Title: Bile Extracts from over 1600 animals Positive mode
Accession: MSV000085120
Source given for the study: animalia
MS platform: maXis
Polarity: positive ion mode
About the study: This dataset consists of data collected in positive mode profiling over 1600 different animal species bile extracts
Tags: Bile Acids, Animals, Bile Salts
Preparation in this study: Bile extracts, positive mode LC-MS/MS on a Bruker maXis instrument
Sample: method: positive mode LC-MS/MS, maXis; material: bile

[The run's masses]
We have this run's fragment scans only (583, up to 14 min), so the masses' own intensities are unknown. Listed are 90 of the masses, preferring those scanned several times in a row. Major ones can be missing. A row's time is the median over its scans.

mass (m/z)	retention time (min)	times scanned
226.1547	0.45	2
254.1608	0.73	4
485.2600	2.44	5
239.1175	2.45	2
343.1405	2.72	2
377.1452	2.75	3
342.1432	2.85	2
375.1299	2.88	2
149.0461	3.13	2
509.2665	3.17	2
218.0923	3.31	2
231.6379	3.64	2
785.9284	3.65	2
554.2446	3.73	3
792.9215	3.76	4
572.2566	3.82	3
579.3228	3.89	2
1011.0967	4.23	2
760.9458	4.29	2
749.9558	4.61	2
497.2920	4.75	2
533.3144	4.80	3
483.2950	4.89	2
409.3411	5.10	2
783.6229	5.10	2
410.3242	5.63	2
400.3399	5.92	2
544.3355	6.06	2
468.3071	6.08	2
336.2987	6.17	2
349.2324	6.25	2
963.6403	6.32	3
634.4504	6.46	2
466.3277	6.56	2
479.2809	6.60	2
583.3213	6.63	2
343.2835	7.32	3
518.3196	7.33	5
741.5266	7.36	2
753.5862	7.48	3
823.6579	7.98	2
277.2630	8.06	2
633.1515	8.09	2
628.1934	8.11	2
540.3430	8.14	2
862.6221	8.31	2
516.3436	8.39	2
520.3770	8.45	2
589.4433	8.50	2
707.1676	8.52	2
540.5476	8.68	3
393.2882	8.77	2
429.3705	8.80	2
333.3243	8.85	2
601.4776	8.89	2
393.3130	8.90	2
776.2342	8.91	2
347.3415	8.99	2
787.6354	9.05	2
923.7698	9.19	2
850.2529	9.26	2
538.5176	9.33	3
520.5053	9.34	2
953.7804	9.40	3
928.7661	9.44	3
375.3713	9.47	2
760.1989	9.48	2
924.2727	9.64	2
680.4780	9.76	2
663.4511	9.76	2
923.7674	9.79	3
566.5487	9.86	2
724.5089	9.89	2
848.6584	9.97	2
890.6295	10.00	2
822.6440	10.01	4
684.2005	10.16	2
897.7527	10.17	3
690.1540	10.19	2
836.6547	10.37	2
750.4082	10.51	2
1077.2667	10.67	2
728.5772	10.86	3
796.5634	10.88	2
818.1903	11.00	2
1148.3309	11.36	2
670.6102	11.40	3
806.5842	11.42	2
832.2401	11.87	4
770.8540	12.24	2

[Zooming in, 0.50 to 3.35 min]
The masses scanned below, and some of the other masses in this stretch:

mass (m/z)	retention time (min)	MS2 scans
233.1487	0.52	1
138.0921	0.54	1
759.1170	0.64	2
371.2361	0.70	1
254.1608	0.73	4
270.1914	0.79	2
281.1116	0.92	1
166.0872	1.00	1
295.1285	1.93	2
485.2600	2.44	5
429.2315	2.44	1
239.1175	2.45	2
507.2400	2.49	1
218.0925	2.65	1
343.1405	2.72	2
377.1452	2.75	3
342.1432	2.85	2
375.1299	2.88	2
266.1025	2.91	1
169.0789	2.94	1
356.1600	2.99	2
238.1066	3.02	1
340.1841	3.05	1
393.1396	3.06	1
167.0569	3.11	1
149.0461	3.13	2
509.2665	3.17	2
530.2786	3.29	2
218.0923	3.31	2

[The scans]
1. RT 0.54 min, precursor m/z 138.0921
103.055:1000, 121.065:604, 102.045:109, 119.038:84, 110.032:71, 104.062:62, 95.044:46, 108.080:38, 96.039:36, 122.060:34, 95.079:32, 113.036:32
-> Tentative composition C8H12NO+. A better scan would help confirm this.
Fragment ions:
  m/z 103.055 C8H7+
  m/z 121.065 C8H9O+

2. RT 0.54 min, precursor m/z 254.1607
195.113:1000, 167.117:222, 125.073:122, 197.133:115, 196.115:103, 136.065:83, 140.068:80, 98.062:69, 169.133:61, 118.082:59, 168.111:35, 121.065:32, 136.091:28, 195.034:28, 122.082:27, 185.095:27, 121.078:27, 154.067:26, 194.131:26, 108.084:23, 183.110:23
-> Tentatively Verpacamide A, NC(N)=NCCCC1NC(=O)C2CCCN2C1=O or a related isomer (C11H19N5O2, [M+H]+). A better scan would help confirm this.
Fragment ions:
  m/z 169.133 C9H17N2O+
  m/z 195.113 C10H15N2O2+

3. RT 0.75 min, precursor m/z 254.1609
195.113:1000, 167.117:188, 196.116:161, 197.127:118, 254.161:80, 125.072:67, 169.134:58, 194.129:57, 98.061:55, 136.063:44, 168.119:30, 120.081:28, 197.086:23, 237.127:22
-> Tentatively Verpacamide A, NC(N)=NCCCC1NC(=O)C2CCCN2C1=O or a related isomer (C11H19N5O2, [M+H]+).
Fragment ions:
  m/z 98.061 C5H8NO+
  m/z 125.072 C6H9N2O+
  m/z 167.117 C9H15N2O+
  m/z 169.134 C9H17N2O+
  m/z 194.129 C10H16N3O+
  m/z 195.113 C10H15N2O2+
  m/z 254.161 C11H20N5O2+ precursor

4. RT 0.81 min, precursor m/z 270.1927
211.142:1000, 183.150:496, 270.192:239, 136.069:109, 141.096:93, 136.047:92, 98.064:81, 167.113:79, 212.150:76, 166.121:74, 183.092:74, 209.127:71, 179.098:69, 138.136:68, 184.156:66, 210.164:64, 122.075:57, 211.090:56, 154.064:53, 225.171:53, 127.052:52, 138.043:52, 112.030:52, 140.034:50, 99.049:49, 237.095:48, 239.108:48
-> Tentatively cyclo(L-Leu-Arg), CC(C)CC1NC(=O)C(CCCNC(=N)N)NC1=O or a related isomer (C12H23N5O2, [M+H]+). A better scan would help confirm this.
Fragment ions:
  m/z 183.150 C10H19N2O+
  m/z 212.150 C9H18N5O+
  m/z 225.171 C11H21N4O+
  m/z 270.192 C12H24N5O2+ precursor

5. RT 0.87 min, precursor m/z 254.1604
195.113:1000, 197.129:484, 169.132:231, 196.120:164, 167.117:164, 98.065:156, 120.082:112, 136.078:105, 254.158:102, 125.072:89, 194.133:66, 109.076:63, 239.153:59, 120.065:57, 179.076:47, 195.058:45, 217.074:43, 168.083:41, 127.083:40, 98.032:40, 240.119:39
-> Tentatively Verpacamide A, NC(N)=NCCCC1NC(=O)C2CCCN2C1=O or a related isomer (C11H19N5O2, [M+H]+).
Fragment ions:
  m/z 109.076 C6H9N2+
  m/z 120.082 C8H10N+
  m/z 125.072 C6H9N2O+
  m/z 167.117 C9H15N2O+
  m/z 195.113 C10H15N2O2+
  m/z 196.120 C8H14N5O+
  m/z 197.129 C10H17N2O2+
  m/z 254.158 C11H20N5O2+ precursor

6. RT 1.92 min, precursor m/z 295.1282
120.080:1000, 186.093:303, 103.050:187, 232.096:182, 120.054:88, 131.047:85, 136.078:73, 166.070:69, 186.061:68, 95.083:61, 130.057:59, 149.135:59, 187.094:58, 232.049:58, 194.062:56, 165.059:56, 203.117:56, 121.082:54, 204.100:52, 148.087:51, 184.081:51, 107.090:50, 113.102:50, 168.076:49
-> C14H19N2O5+; most likely C14H18N2O5 as [M+H]+. No structure assigned.
Possible structures for C14H18N2O5 [M+H]+ (probability):
  0.34 Glutamylphenylalanine, NC(CCC(=O)NC(Cc1ccccc1)C(=O)O)C(=O)O
  0.66 other
Fragment ions:
  m/z 103.050 C3H7N2O2+
  m/z 120.080 C8H10N+
  m/z 131.047 C4H7N2O3+
  m/z 166.070 C5H12NO5+
  m/z 186.093 C12H12NO+
  m/z 203.117 C12H15N2O+
  m/z 232.096 C13H14NO3+

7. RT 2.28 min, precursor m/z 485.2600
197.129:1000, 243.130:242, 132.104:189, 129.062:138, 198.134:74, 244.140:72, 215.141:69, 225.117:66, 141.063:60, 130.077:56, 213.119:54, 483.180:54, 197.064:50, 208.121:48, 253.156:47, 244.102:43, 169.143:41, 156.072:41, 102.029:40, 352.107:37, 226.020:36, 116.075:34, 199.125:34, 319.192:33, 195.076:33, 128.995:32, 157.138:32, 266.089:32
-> Composition C22H37N4O8+; not identified further. A better scan would help confirm this.
Fragment ions:
  m/z 197.129 C10H17N2O2+
  m/z 213.119 C5H17N4O5+
  m/z 243.130 C6H19N4O6+
  m/z 244.102 C7H18NO8+
  m/z 253.156 C13H21N2O3+

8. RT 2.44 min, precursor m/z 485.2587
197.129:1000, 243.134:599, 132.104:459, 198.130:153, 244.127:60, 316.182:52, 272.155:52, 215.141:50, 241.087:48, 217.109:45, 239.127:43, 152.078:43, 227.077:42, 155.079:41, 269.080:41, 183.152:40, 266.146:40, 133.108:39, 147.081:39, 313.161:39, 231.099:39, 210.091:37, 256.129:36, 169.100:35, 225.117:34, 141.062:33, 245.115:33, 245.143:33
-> Composition C22H37N4O8+; not identified further. A better scan would help confirm this.
Fragment ions:
  m/z 132.104 C6H14NO2+
  m/z 197.129 C10H17N2O2+
  m/z 215.141 C10H19N2O3+
  m/z 241.087 C15H13O3+
  m/z 243.134 C11H19N2O4+
  m/z 244.127 C10H18N3O4+
  m/z 269.080 C11H13N2O6+

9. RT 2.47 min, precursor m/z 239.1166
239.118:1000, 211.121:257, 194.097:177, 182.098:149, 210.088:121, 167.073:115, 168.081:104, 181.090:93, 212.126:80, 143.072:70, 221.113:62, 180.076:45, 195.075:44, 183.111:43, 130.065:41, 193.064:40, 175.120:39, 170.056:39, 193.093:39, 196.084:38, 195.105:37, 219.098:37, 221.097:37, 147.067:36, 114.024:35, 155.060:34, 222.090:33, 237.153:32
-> Tentative composition C15H15N2O+.
Fragment ions:
  m/z 130.065 C9H8N+
  m/z 155.060 C10H7N2+
  m/z 168.081 C12H10N+
  m/z 182.098 C13H12N+
  m/z 193.064 C14H9O+
  m/z 194.097 C14H12N+
  m/z 211.121 C14H15N2+
  m/z 222.090 C15H12NO+
  m/z 239.118 C15H15N2O+ precursor

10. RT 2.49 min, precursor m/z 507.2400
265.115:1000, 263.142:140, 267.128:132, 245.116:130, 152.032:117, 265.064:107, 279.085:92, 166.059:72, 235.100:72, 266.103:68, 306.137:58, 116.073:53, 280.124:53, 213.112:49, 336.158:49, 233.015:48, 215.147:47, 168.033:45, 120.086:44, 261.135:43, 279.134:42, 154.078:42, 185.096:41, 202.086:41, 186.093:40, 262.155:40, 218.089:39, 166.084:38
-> Composition C22H36N4NaO8+; not identified further. Another ion of the same compound would help confirm this.
Fragment ions:
  m/z 152.032 C5H7NNaO3+
  m/z 166.059 C5H9N3NaO2+
  m/z 185.096 C13H13O+
  m/z 186.093 C12H12NO+
  m/z 215.147 C7H20N4NaO2+
  m/z 266.103 C13H16NO5+
  m/z 267.128 C8H19N4O6+

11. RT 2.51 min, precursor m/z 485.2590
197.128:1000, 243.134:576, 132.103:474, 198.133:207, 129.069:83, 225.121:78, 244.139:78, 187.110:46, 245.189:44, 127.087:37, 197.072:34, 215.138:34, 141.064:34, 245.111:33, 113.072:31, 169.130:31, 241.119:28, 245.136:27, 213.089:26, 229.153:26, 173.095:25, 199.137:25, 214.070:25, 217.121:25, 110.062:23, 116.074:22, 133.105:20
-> Composition C22H37N4O8+; not identified further.
Fragment ions:
  m/z 129.069 C10H9+
  m/z 132.103 C6H14NO2+
  m/z 197.128 C10H17N2O2+
  m/z 225.121 C6H17N4O5+
  m/z 243.134 C11H19N2O4+
  m/z 245.189 C17H25O+

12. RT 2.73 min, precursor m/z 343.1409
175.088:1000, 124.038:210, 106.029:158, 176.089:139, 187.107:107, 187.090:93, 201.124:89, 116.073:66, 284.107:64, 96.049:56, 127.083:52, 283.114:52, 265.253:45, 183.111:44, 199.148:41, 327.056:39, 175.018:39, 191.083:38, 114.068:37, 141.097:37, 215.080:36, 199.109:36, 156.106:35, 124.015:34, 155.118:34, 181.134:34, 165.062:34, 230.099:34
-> Tentatively 2,5-bis(pyridine-3-carbonylamino)pentanoic acid, O=C(NCCCC(NC(=O)c1cccnc1)C(=O)O)c1cccnc1 (C17H18N4O4, [M+H]+). A better scan would help confirm this.
Possible structures for C17H18N4O4 [M+H]+ (probability):
  0.63 2,5-bis(pyridine-3-carbonylamino)pentanoic acid, O=C(NCCCC(NC(=O)c1cccnc1)C(=O)O)c1cccnc1
  0.37 other
Fragment ions:
  m/z 106.029 C6H4NO+
  m/z 175.088 C10H11N2O+
  m/z 183.111 C9H15N2O2+
  m/z 199.148 C15H19+

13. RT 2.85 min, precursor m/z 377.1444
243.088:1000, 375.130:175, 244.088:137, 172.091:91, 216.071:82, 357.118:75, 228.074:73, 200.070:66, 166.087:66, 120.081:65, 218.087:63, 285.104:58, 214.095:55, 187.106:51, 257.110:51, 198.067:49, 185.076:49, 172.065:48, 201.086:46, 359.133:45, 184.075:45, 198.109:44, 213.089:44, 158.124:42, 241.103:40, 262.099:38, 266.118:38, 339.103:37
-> Riboflavin, Cc1cc2nc3c(=O)[nH]c(=O)nc-3n(CC(O)C(O)C(O)CO)c2cc1C or a close isomer (C17H20N4O6, [M+H]+). Likely class: Pteridines and derivatives.
Possible structures for C17H20N4O6 [M+H]+ (probability):
  0.48 Riboflavin, Cc1cc2nc3c(=O)[nH]c(=O)nc-3n(CC(O)C(O)C(O)CO)c2cc1C
  0.11 Cc1cc2nc(-c3nnco3)c(=O)n(CC(O)C(O)C(O)CO)c2cc1C
  0.08 Cc1cc2nc3[nH]c(=O)n(CC(O)C(O)C(O)CO)c(=O)c3nc2cc1C
  0.08 Cc1cccc2c1nc1c(=O)n(C)c(=O)nc-1n2CC(O)C(O)C(O)CO
  0.25 other
Fragment ions:
  m/z 120.081 C8H10N+
  m/z 166.087 C9H12NO2+
  m/z 184.075 C12H10NO+
  m/z 185.076 C4H13N2O6+
  m/z 198.067 C11H8N3O+
  m/z 200.070 C12H10NO2+
  m/z 201.086 C8H13N2O4+
  m/z 244.088 C16H10N3+
  m/z 359.133 C17H19N4O5+

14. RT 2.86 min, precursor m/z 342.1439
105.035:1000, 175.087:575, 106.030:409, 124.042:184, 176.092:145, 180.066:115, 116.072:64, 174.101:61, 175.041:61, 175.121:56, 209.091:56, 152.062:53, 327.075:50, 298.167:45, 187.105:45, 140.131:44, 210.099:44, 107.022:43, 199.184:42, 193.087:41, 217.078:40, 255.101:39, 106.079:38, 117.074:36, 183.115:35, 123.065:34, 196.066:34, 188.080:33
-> C18H20N3O4+; most likely C18H19N3O4 as [M+H]+. No structure assigned. A better scan would help confirm this.
Possible structures for C18H19N3O4 [M+H]+ (probability):
  0.12 O=C(NCCCC(NC(=O)c1cccnc1)C(=O)O)c1ccccc1 (in silico)
  0.10 O=C(NCCCC(NC(=O)c1ccccc1)C(=O)O)c1cccnc1 (in silico)
  0.78 other
Fragment ions:
  m/z 105.035 C7H5O+
  m/z 106.030 C6H4NO+
  m/z 116.072 C5H10NO2+
  m/z 175.087 C10H11N2O+
  m/z 180.066 C9H10NO3+
  m/z 193.087 C11H13O3+
  m/z 209.091 C10H13N2O3+

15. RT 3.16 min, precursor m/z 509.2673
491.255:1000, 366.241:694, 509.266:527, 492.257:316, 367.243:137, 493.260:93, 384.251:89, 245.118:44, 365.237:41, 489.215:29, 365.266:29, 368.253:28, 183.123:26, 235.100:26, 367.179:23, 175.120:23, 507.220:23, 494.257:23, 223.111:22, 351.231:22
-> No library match. Ranked ion formulas (unconfirmed): C29H37N2O6+, score 0.16. Precursor loses H2O to 491.255.

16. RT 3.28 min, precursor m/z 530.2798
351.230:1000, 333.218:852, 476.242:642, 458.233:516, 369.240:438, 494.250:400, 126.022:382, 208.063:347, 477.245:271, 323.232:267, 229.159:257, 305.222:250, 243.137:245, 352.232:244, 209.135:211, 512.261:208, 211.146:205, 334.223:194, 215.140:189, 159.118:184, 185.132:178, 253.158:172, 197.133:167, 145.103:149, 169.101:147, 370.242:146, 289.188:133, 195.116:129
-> C26H44NO8S+; most likely C26H43NO8S as [M+H]+. No structure assigned.
Fragment ions:
  m/z 126.022 C2H8NO3S+
  m/z 145.103 C11H13+
  m/z 159.118 C12H15+
  m/z 169.101 C13H13+
  m/z 185.132 C14H17+
  m/z 195.116 C15H15+
  m/z 197.133 C15H17+
  m/z 208.063 C7H14NO4S+
  m/z 209.135 C13H21S+
  m/z 211.146 C16H19+
  m/z 229.159 C16H21O+
  m/z 243.137 C16H19O2+
  m/z 253.158 C18H21O+
  m/z 351.230 C24H31O2+
  m/z 369.240 C24H33O3+

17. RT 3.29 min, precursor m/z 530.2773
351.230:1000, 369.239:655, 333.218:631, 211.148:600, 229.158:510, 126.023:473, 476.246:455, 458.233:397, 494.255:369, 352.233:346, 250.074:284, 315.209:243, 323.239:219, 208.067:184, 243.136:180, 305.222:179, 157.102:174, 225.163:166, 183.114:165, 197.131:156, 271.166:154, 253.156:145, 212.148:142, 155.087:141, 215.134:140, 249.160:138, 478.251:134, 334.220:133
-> Composition C26H44NO8S+; not identified further. Likely class: Steroids and steroid derivatives.
Fragment ions:
  m/z 126.023 C2H8NO3S+
  m/z 155.087 C12H11+
  m/z 157.102 C12H13+
  m/z 197.131 C15H17+
  m/z 211.148 C16H19+
  m/z 225.163 C17H21+
  m/z 229.158 C16H21O+
  m/z 250.074 C9H16NO5S+
  m/z 315.209 C24H27+
  m/z 351.230 C24H31O2+
  m/z 369.239 C24H33O3+
  m/z 476.246 C26H38NO5S+
  m/z 494.255 C26H40NO6S+

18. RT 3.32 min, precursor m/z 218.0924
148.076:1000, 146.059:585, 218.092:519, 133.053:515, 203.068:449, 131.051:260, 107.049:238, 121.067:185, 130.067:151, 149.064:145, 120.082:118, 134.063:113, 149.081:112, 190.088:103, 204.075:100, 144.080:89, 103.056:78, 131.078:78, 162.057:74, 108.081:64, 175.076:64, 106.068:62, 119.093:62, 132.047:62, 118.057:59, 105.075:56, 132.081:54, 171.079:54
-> C11H12N3O2+; most likely C11H11N3O2 as [M+H]+. No structure assigned.
Possible structures for C11H11N3O2 [M+H]+ (probability):
  0.37 CN1C(=N)NC(=O)C1=Cc1ccc(O)cc1
  0.63 other
Fragment ions:
  m/z 103.056 C8H7+
  m/z 107.049 C7H7O+
  m/z 108.081 C7H10N+
  m/z 120.082 C8H10N+
  m/z 132.081 C9H10N+
  m/z 144.080 C10H10N+
  m/z 146.059 C9H8NO+
  m/z 148.076 C9H10NO+
  m/z 204.075 C10H10N3O2+
  m/z 218.092 C11H12N3O2+ precursor

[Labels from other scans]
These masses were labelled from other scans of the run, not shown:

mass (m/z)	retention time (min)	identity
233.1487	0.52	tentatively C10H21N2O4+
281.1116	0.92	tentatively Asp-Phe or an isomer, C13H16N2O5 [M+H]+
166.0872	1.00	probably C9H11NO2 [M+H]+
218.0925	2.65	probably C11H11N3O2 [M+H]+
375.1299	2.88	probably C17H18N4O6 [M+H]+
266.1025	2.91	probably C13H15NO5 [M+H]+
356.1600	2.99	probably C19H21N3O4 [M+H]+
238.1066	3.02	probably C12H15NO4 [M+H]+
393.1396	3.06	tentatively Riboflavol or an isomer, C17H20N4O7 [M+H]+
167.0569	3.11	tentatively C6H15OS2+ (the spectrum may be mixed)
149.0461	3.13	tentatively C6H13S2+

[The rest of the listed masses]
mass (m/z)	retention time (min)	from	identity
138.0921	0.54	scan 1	tentatively C8H12NO+
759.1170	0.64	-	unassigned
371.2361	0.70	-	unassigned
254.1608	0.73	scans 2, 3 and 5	tentatively Verpacamide A or an isomer, C11H19N5O2 [M+H]+
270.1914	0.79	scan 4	tentatively cyclo(L-Leu-Arg) or an isomer, C12H23N5O2 [M+H]+
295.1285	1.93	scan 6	probably C14H18N2O5 [M+H]+
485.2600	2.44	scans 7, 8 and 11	probably C22H37N4O8+
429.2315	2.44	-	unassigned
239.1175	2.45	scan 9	tentatively C15H15N2O+
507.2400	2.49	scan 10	probably C22H36N4NaO8+
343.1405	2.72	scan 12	tentatively 2,5-bis(pyridine-3-carbonylamino)pentanoic acid, C17H18N4O4 [M+H]+
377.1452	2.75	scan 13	Riboflavin or an isomer, C17H20N4O6 [M+H]+
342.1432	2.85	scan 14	probably C18H19N3O4 [M+H]+
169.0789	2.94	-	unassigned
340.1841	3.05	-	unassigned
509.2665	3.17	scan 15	unassigned
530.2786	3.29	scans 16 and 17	probably C26H43NO8S [M+H]+
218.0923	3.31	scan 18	probably C11H11N3O2 [M+H]+